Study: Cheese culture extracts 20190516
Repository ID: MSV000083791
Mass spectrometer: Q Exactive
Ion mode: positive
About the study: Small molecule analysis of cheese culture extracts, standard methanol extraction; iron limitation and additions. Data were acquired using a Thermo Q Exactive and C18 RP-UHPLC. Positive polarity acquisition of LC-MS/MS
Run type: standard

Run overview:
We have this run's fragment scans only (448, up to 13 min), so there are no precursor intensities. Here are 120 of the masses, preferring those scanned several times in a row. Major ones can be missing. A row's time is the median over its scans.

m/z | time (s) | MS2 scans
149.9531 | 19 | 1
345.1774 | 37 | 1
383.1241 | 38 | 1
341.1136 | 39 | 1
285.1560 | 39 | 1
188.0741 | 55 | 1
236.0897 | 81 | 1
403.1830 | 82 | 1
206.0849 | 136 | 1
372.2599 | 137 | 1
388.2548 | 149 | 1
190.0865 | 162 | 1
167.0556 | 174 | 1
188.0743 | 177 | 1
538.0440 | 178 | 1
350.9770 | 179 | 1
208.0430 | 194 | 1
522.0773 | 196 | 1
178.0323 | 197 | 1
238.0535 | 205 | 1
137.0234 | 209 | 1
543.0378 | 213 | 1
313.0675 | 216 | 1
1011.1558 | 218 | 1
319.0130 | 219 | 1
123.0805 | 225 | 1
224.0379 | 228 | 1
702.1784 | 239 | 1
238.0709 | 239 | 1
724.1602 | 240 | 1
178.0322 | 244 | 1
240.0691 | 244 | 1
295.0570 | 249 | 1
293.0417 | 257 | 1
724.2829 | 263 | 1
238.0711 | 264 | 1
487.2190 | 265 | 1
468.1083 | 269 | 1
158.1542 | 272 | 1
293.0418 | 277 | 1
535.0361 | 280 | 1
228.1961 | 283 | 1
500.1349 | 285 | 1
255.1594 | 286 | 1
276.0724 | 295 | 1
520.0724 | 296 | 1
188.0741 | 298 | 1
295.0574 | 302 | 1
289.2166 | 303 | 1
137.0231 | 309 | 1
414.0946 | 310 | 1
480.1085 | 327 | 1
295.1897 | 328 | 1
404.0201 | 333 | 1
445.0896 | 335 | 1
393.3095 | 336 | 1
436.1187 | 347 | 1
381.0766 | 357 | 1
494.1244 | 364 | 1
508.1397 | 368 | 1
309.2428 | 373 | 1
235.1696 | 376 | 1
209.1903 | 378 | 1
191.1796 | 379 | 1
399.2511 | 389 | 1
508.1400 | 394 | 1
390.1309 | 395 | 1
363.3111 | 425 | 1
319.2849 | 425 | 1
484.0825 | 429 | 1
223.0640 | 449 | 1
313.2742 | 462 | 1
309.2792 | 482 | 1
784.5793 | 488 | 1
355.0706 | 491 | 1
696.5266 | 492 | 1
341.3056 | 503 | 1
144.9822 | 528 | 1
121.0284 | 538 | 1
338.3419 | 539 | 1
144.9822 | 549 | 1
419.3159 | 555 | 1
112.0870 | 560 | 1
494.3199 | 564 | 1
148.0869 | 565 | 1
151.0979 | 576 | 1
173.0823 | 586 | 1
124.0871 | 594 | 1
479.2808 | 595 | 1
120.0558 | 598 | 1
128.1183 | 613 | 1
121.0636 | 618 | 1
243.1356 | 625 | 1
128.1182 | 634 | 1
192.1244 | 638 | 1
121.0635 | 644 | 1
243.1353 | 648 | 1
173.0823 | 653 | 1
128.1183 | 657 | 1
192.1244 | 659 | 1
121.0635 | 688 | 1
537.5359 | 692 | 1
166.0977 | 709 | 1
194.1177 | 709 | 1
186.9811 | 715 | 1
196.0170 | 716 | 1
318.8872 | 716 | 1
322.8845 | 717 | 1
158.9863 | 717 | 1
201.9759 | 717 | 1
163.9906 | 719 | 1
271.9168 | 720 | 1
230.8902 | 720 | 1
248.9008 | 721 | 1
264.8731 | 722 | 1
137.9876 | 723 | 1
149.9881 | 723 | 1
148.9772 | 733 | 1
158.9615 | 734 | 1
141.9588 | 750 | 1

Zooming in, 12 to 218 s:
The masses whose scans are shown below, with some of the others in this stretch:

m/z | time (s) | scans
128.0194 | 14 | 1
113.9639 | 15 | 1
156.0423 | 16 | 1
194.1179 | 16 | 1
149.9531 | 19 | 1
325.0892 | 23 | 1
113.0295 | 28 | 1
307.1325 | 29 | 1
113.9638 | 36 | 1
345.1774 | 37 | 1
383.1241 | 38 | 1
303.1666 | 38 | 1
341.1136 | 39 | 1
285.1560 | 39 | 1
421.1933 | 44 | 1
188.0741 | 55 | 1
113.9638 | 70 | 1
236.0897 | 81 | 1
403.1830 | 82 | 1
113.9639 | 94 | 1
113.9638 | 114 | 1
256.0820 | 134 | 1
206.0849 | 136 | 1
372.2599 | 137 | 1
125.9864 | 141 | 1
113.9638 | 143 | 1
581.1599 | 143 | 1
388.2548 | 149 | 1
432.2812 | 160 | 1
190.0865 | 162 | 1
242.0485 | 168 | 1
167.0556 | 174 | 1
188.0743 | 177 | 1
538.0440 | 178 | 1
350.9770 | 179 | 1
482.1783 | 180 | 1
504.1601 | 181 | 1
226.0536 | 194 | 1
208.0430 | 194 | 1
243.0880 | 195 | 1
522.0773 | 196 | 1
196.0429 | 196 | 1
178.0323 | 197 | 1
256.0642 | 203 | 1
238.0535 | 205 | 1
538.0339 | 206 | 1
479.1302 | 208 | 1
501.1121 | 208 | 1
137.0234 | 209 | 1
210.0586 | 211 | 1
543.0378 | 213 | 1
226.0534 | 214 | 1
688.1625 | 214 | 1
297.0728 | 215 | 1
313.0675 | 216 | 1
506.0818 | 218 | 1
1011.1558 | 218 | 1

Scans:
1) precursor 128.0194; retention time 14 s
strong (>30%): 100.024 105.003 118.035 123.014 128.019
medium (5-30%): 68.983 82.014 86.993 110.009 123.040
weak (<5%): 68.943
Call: Probably not a sample metabolite as such: magnesium adduct ion, MgC3H6NO3+. Estimated probability 0.73.

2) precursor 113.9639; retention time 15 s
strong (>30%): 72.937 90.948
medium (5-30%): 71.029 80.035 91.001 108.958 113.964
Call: Probably not a sample metabolite as such: iron adduct ion, FeC2H4NO+. Estimated probability 0.97.

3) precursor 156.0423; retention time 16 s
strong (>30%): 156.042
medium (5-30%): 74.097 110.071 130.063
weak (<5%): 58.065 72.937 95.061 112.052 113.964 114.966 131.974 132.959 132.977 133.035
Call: Tentative composition C3H11NO4P+. This spectrum alone may not be enough to confirm it.

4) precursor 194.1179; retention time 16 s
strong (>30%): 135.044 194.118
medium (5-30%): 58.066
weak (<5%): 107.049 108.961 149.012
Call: Likely formula C11H16NO2 ([M]+, ion C11H16NO2+). Estimated probability 0.88.
Chance of each structure for C11H16NO2 [M]+:
  56% (4-carboxyphenyl)methyl-trimethylazanium, C[N+](C)(C)Cc1ccc(C(=O)O)cc1
  6% (3-carboxyphenyl)methyl-trimethylazanium, C[N+](C)(C)Cc1cccc(C(=O)O)c1
  38% something else
Fragment ions:
  m/z 194.118 C11H16NO2+ (precursor)
  m/z 135.044 C8H7O2+ (C3H9N lost)
  m/z 107.049 C7H7O+ (C4H9NO lost)
  m/z 58.066 C3H8N+ (C8H8O2 lost)

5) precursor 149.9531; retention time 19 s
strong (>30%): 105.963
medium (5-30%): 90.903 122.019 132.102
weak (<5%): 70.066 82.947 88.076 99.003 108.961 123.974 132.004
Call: Reads as inorganic or metal-containing ion. This scan alone may not settle the call. Estimated probability 0.78.

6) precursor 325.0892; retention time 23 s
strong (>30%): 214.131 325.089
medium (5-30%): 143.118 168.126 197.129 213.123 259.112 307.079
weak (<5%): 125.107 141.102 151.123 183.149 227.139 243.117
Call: Neutral losses: H2O to 307.079. Ranked ion formulas (unconfirmed): C11H21N2O5S2+, score 0.65. The first would be C11H20N2O5S2 as [M+H]+. Assuming C11H21N2O5S2+: assigned product ions: 307.079 C11H19N2O4S2+, 259.112 C11H19N2O3S+, 243.117 C11H19N2O2S+, 227.139 C11H19N2O3+, 213.123 C10H17N2O3+, 197.129 C10H17N2O2+, 183.149 C10H19N2O+, 151.123 C9H15N2+, 143.118 C7H15N2O+, 141.102 C7H13N2O+, 125.107 C7H13N2+.

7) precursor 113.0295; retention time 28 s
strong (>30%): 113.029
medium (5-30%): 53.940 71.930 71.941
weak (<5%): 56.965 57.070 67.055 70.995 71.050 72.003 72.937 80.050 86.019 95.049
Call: Neutral losses: HCN to 86.019. Fragments with one fitting formula: 80.050 C5H6N+, 67.055 C5H7+.

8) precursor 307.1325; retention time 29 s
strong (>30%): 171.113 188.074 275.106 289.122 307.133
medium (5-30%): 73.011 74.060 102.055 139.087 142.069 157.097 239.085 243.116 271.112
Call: Likely formula C12H22N2O5S ([M+H]+, ion C12H23N2O5S+). Estimated probability 0.96.
Fragment ions:
  m/z 307.133 C12H23N2O5S+ (precursor)
  m/z 289.122 C12H21N2O4S+ (H2O lost)
  m/z 275.106 C11H19N2O4S+ (CH4O lost)
  m/z 271.112 C12H19N2O3S+ (2 H2O lost)
  m/z 243.116 C11H19N2O2S+ (CH2O2 + H2O lost)
  m/z 239.085 C11H15N2O2S+
  m/z 188.074 C8H14NO2S+ (C4H9NO3 lost)
  m/z 171.113 C8H15N2O2+ (C4H8O3S lost)
  m/z 157.097 C7H13N2O2+ (C5H10O3S lost)
  m/z 142.069 C7H12NS+ (C5H11NO5 lost)
  m/z 139.087 C7H11N2O+ (C5H12O4S lost)
  m/z 102.055 C4H8NO2+
  m/z 74.060 C3H8NO+
  m/z 73.011 C3H5S+

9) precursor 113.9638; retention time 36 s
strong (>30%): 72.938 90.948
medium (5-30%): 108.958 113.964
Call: Probably not a sample metabolite as such: iron adduct ion, FeC2H4NO+. Estimated probability 0.97.

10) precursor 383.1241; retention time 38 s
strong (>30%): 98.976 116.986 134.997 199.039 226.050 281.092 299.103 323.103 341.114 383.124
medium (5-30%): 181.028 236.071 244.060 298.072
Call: Neutral losses: C2H2O to 341.114, C2H4O2 to 323.103.

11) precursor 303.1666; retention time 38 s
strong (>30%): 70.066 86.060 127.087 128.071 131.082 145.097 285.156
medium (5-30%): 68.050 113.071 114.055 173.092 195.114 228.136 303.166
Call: Ion formula C12H23N4O5+; adduct and structure open. Estimated probability 1.00. Likely class: Carboxylic acids and derivatives.
Fragment ions:
  m/z 303.166 C12H23N4O5+ (precursor)
  m/z 285.156 C12H21N4O4+ (H2O lost)
  m/z 195.114 C10H15N2O2+ (C2H8N2O3 lost)
  m/z 173.092 C7H13N2O3+ (C5H10N2O2 lost)
  m/z 145.097 C6H13N2O2+ (C6H10N2O3 lost)
  m/z 131.082 C5H11N2O2+ (C7H12N2O3 lost)
  m/z 128.071 C6H10NO2+ (C6H13N3O3 lost)
  m/z 127.087 C6H11N2O+ (C6H12N2O4 lost)
  m/z 114.055 C5H8NO2+ (C7H15N3O3 lost)
  m/z 113.071 C5H9N2O+ (C7H14N2O4 lost)
  m/z 86.060 C4H8NO+
  m/z 70.066 C4H8N+
  m/z 68.050 C4H6N+

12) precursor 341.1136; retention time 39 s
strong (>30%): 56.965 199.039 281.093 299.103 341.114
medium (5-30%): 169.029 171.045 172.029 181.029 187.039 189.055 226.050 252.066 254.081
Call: Precursor ion composition C18H17N2O5+; no structure assigned.
Fragment ions:
  m/z 341.114 C18H17N2O5+ (precursor)
  m/z 299.103 C16H15N2O4+ (C2H2O lost)
  m/z 281.093 C16H13N2O3+ (C2H4O2 lost)
  m/z 254.081 C15H12NO3+ (C3H5NO2 lost)
  m/z 252.066 C15H10NO3+ (C3H7NO2 lost)
  m/z 226.050 C13H8NO3+ (C5H9NO2 lost)
  m/z 199.039 C12H7O3+ (C6H10N2O2 lost)
  m/z 189.055 C11H9O3+ (C7H8N2O2 lost)
  m/z 187.039 C11H7O3+ (C7H10N2O2 lost)
  m/z 171.045 C11H7O2+ (C7H10N2O3 lost)

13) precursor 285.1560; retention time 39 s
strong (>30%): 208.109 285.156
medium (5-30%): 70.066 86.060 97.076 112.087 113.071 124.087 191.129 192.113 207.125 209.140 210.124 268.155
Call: Tentative composition C12H21N4O4+. Estimated probability 0.71.
Fragment ions:
  m/z 285.156 C12H21N4O4+ (precursor)
  m/z 210.124 C10H16N3O2+ (C2H5NO2 lost)
  m/z 209.140 C10H17N4O+ (C2H4O3 lost)
  m/z 208.109 C10H14N3O2+ (C2H7NO2 lost)
  m/z 207.125 C10H15N4O+ (C2H6O3 lost)
  m/z 192.113 C10H14N3O+ (C2H7NO3 lost)
  m/z 191.129 C10H15N4+ (C2H6O4 lost)
  m/z 124.087 C6H10N3+ (C6H11NO4 lost)
  m/z 113.071 C5H9N2O+ (C7H12N2O3 lost)
  m/z 112.087 C5H10N3+ (C7H11NO4 lost)
  m/z 97.076 C5H9N2+ (C7H12N2O4 lost)
  m/z 86.060 C4H8NO+ (C8H13N3O3 lost)
  m/z 70.066 C4H8N+

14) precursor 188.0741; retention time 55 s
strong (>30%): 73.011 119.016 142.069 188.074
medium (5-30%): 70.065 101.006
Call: Tentatively 4-methyl-2-propan-2-yl-5H-1,3-thiazole-4-carboxylic acid, CC(C)C1=NC(C)(C(=O)O)CS1 or a related isomer (C8H13NO2S, [M+H]+). Estimated probability 0.50. Likely class: Carboxylic acids and derivatives.
Chance of each structure for C8H13NO2S [M+H]+:
  30% 4-methyl-2-propan-2-yl-5H-1,3-thiazole-4-carboxylic acid, CC(C)C1=NC(C)(C(=O)O)CS1
  3% CCCC1=NC(C)(C(=O)O)CS1 (in silico)
  67% something else
Fragment ions:
  m/z 188.074 C8H14NO2S+ (precursor)
  m/z 142.069 C7H12NS+ (CH2O2 lost)
  m/z 119.016 C4H7O2S+ (C4H7N lost)
  m/z 101.006 C4H5OS+ (C4H9NO lost)
  m/z 73.011 C3H5S+ (C5H9NO2 lost)
  m/z 70.065 C4H8N+ (C4H6O2S lost)

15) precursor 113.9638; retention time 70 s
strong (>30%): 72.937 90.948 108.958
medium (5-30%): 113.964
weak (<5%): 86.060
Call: Probably not a sample metabolite as such: iron adduct ion, FeC2H4NO+. Estimated probability 0.97.

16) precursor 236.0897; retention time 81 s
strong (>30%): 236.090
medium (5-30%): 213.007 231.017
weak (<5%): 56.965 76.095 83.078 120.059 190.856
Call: Ion formula C10H15NNaO4+; adduct and structure open. This ion alone may not settle the call.

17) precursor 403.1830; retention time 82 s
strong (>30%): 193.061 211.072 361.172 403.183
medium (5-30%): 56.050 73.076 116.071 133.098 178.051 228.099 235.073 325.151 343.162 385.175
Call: Likely formula C16H26N4O8 ([M+H]+, ion C16H27N4O8+). Estimated probability 0.90.
Fragment ions:
  m/z 403.183 C16H27N4O8+ (precursor)
  m/z 361.172 C14H25N4O7+ (C2H2O lost)
  m/z 343.162 C14H23N4O6+ (C2H4O2 lost)
  m/z 325.151 C14H21N4O5+ (C2H6O3 lost)
  m/z 228.099 C9H14N3O4+ (C7H13NO4 lost)
  m/z 211.072 C9H11N2O4+ (C7H16N2O4 lost)
  m/z 193.061 C9H9N2O3+
  m/z 178.051 C9H8NO3+
  m/z 133.098 C5H13N2O2+
  m/z 116.071 C5H10NO2+
  m/z 73.076 C3H9N2+
  m/z 56.050 C3H6N+

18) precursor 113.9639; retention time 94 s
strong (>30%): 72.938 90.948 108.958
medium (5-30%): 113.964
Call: Probably not a sample metabolite as such: iron adduct ion, FeC2H4NO+. Estimated probability 0.97.

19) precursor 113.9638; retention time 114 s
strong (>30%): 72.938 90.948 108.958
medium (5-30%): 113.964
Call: Probably not a sample metabolite as such: iron adduct ion, FeC2H4NO+. Estimated probability 0.97.

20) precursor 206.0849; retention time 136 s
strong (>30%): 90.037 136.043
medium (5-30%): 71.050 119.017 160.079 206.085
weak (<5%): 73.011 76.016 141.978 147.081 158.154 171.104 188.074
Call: Likely formula C8H15NO3S ([M+H]+, ion C8H16NO3S+). Estimated probability 0.97. Likely class: Carboxylic acids and derivatives.
Chance of each structure for C8H15NO3S [M+H]+:
  43% 2-(butanoylamino)-4-sulfanylbutanoic acid, CCCC(=O)NC(CCS)C(=O)O
  36% 2-(2-methylpropanoylamino)-4-sulfanylbutanoic acid, CC(C)C(=O)NC(CCS)C(=O)O
  21% something else
Fragment ions:
  m/z 206.085 C8H16NO3S+ (precursor)
  m/z 188.074 C8H14NO2S+ (H2O lost)
  m/z 160.079 C7H14NOS+ (CH2O2 lost)
  m/z 136.043 C4H10NO2S+ (C4H6O lost)
  m/z 119.017 C4H7O2S+ (C4H9NO lost)
  m/z 90.037 C3H8NS+ (C5H8O3 lost)
  m/z 73.011 C3H5S+ (C5H11NO3 lost)
  m/z 71.050 C4H7O+ (C4H9NO2S lost)

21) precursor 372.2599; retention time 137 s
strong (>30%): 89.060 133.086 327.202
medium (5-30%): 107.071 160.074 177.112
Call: Likely formula C16H34O8 ([M+NH4]+, ion C16H38NO8+). Estimated probability 0.94.
Chance of each structure for C16H34O8 [M+NH4]+:
  20% CCOCCOCCOCCOCCOCCOCCOCCO
  80% something else
Fragment ions:
  m/z 327.202 C14H31O8+ (C2H7N lost)
  m/z 177.112 C8H17O4+
  m/z 133.086 C6H13O3+
  m/z 107.071 C4H11O3+
  m/z 89.060 C4H9O2+

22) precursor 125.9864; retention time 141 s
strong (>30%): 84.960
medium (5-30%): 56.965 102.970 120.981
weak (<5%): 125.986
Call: Probably not a sample metabolite as such: calcium adduct ion, CaC3H4NO2+. Estimated probability 0.65.

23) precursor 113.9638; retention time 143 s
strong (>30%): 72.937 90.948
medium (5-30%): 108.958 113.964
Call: Probably not a sample metabolite as such: iron adduct ion, FeC2H4NO+. Estimated probability 0.97.

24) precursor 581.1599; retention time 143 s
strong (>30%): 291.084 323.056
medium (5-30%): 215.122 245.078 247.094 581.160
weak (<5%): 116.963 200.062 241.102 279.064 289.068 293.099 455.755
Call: The ion at 291.084 would be the monomer if this is a proton-bound dimer. Ranked ion formulas (unconfirmed): C29H29N2O9S+, score 0.30.

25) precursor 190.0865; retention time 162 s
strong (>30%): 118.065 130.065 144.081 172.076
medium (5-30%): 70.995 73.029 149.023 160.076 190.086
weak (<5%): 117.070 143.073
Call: Likely formula C11H11NO2 ([M+H]+, ion C11H12NO2+). Estimated probability 0.91.
Chance of each structure for C11H11NO2 [M+H]+:
  14% 2-hydroxy-3-(1H-indol-3-yl)propanal, O=CC(O)Cc1c[nH]c2ccccc12
  5% 2-hydroxy-3-(1H-indol-2-yl)propanal, O=CC(O)Cc1cc2ccccc2[nH]1
  81% something else
Fragment ions:
  m/z 190.086 C11H12NO2+ (precursor)
  m/z 172.076 C11H10NO+ (H2O lost)
  m/z 160.076 C10H10NO+ (CH2O lost)
  m/z 144.081 C10H10N+ (CH2O2 lost)
  m/z 130.065 C9H8N+ (C2H4O2 lost)
  m/z 118.065 C8H8N+ (C3H4O2 lost)
  m/z 73.029 C3H5O2+ (C8H7N lost)

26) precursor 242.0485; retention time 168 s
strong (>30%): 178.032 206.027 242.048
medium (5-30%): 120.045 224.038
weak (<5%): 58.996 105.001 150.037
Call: Likely formula C10H11NO4S ([M+H]+, ion C10H12NO4S+). Estimated probability 0.98.
Chance of each structure for C10H11NO4S [M+H]+:
  8% O=C(O)c1ccccc1NC(CS)C(=O)O (in silico)
  4% Oc1ccccc1C1=NC(O)(C(O)O)CS1 (in silico)
  88% something else
Fragment ions:
  m/z 242.048 C10H12NO4S+ (precursor)
  m/z 224.038 C10H10NO3S+ (H2O lost)
  m/z 206.027 C10H8NO2S+ (2 H2O lost)
  m/z 178.032 C9H8NOS+ (CH2O2 + H2O lost)
  m/z 120.045 C7H6NO+ (C3H6O3S lost)

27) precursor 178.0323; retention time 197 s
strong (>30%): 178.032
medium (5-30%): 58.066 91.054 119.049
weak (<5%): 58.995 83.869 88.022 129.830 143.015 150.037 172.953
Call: Tentative composition C9H8NOS+. This ion alone may not settle the call. Estimated probability 0.75.
Fragment ions:
  m/z 178.032 C9H8NOS+ (precursor)
  m/z 150.037 C8H8NS+ (CO lost)
  m/z 119.049 C8H7O+ (CHNS lost)
  m/z 91.054 C7H7+ (C2HNOS lost)
  m/z 58.995 C2H3S+ (C7H5NO lost)

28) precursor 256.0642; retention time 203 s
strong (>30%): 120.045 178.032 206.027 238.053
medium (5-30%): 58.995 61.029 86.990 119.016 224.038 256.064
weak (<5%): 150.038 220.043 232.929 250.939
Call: Likely formula C11H13NO4S ([M+H]+, ion C11H14NO4S+). Estimated probability 0.98.
Fragment ions:
  m/z 256.064 C11H14NO4S+ (precursor)
  m/z 238.053 C11H12NO3S+ (H2O lost)
  m/z 224.038 C10H10NO3S+ (CH4O lost)
  m/z 206.027 C10H8NO2S+
  m/z 178.032 C9H8NOS+ (C2H6O3 lost)
  m/z 120.045 C7H6NO+ (C4H8O3S lost)
  m/z 119.016 C4H7O2S+ (C7H7NO2 lost)
  m/z 86.990 C3H3OS+ (C8H11NO3 lost)
  m/z 61.029 C2H5O2+ (C9H9NO2S lost)
  m/z 58.995 C2H3S+ (C9H11NO4 lost)

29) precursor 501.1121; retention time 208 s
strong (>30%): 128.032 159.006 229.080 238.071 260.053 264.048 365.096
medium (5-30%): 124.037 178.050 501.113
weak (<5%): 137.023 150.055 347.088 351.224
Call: Likely formula C21H22N2O11 ([M+Na]+, ion C21H22N2NaO11+). This ion alone may not settle the call. Estimated probability 0.93.
Fragment ions:
  m/z 501.113 C21H22N2NaO11+ (precursor)
  m/z 365.096 C14H18N2NaO8+ (C7H4O3 lost)
  m/z 347.088 C16H15N2O7+ (C5H7NaO4 lost)
  m/z 264.048 C10H11NNaO6+
  m/z 260.053 C11H11NNaO5+
  m/z 238.071 C11H12NO5+
  m/z 229.080 C7H14N2NaO5+
  m/z 178.050 C9H8NO3+
  m/z 159.006 C7H4NaO3+
  m/z 150.055 C8H8NO2+
  m/z 137.023 C7H5O3+
  m/z 128.032 C3H7NNaO3+
  m/z 124.037 C4H7NNaO2+

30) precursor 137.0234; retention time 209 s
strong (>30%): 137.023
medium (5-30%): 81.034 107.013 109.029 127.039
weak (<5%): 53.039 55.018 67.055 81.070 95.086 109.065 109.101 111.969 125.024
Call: Ion formula C7H5O3+; adduct and structure open. Estimated probability 1.00.
Fragment ions:
  m/z 137.023 C7H5O3+ (precursor)
  m/z 109.029 C6H5O2+ (CO lost)
  m/z 81.034 C5H5O+ (C2O2 lost)
  m/z 55.018 C3H3O+ (C4H2O2 lost)
  m/z 53.039 C4H5+ (C3O3 lost)

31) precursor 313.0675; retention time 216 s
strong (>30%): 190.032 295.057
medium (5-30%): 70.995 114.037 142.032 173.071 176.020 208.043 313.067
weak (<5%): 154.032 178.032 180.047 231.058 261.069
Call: Likely formula C13H16N2O3S2 ([M+H]+, ion C13H17N2O3S2+). Estimated probability 0.99.
Chance of each structure for C13H16N2O3S2 [M+H]+:
  18% Oc1ccccc1C1=NC(C2NC(C(O)O)CS2)CS1 (in silico)
  82% something else
Fragment ions:
  m/z 313.067 C13H17N2O3S2+ (precursor)
  m/z 295.057 C13H15N2O2S2+ (H2O lost)
  m/z 208.043 C10H10NO2S+ (C3H7NOS lost)
  m/z 190.032 C10H8NOS+ (C3H9NO2S lost)
  m/z 176.020 C6H10NOS2+ (C7H7NO2 lost)
  m/z 173.071 C10H9N2O+ (C3H8O2S2 lost)
  m/z 142.032 C6H8NOS+ (C7H9NO2S lost)
  m/z 114.037 C5H8NS+ (C8H9NO3S lost)
  m/z 70.995 C3H3S+

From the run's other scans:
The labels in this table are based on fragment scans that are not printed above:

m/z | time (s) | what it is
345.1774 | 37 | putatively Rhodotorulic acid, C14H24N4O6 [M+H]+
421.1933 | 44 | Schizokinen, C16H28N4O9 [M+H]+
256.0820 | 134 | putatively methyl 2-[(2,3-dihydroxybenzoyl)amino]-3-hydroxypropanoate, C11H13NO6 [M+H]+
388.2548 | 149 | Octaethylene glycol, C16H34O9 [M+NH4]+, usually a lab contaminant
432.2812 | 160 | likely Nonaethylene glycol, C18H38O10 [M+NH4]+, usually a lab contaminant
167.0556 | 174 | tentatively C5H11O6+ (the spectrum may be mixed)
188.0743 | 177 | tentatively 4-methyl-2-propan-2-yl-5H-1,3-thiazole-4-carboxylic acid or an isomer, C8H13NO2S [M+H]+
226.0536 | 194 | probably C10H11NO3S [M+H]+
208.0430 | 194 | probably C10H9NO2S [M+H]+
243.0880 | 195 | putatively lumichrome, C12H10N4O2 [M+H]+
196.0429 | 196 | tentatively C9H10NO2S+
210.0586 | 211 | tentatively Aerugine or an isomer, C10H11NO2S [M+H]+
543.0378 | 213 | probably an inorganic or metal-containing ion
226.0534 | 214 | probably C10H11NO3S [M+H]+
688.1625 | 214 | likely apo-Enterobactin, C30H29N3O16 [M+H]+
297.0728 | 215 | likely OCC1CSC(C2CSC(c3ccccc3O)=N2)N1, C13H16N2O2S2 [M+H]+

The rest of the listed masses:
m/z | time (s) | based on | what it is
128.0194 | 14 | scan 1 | probably a magnesium adduct ion
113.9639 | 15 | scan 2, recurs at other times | probably an iron adduct ion (perhaps background, or a peak's tail)
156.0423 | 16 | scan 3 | tentatively C3H11NO4P+
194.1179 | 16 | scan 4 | probably C11H16NO2 [M]+
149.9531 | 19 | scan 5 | probably an inorganic or metal-containing ion
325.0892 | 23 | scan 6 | unknown
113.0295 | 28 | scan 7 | unknown
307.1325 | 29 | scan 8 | probably C12H22N2O5S [M+H]+
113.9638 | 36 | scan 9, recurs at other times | probably an iron adduct ion (perhaps background, or a peak's tail)
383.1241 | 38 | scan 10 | unknown
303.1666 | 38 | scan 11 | C12H23N4O5+
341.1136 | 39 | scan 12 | C18H17N2O5+
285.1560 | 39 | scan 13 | tentatively C12H21N4O4+
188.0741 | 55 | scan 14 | tentatively 4-methyl-2-propan-2-yl-5H-1,3-thiazole-4-carboxylic acid or an isomer, C8H13NO2S [M+H]+
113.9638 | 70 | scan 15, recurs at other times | probably an iron adduct ion (perhaps background, or a peak's tail)
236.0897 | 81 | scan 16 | probably C10H15NNaO4+
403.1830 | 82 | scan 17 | probably C16H26N4O8 [M+H]+
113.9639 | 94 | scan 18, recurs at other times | probably an iron adduct ion (perhaps background, or a peak's tail)
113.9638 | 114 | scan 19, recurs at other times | probably an iron adduct ion (perhaps background, or a peak's tail)
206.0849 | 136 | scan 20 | probably C8H15NO3S [M+H]+
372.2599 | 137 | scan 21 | probably C16H34O8 [M+NH4]+
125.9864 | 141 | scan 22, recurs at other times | probably a calcium adduct ion (perhaps background, or a peak's tail)
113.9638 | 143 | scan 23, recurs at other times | probably an iron adduct ion (perhaps background, or a peak's tail)
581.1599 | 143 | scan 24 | unknown
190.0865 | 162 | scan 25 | probably C11H11NO2 [M+H]+
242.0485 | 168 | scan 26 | probably C10H11NO4S [M+H]+
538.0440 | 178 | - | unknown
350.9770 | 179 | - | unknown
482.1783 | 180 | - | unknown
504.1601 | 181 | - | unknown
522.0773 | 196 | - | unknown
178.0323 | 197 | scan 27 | tentatively C9H8NOS+
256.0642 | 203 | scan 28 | probably C11H13NO4S [M+H]+
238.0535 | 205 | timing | probably [M+H-H2O]+ of the molecule that gives 256.0642 (C11H13NO4S)
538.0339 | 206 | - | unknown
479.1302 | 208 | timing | probably [M+H]+ of the molecule that gives 501.1121 (C21H22N2O11)
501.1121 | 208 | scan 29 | probably C21H22N2O11 [M+Na]+
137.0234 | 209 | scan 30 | C7H5O3+
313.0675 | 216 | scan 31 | probably C13H16N2O3S2 [M+H]+
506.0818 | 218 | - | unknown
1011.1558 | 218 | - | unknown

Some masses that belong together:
- At 203 s, 2 masses probably come from one molecule, C11H13NO4S: 256.0642 [M+H]+ and 238.0535 [M+H-H2O]+.
- At 208 s, 2 masses probably come from one molecule, C21H22N2O11: 501.1121 [M+Na]+ and 479.1302 [M+H]+.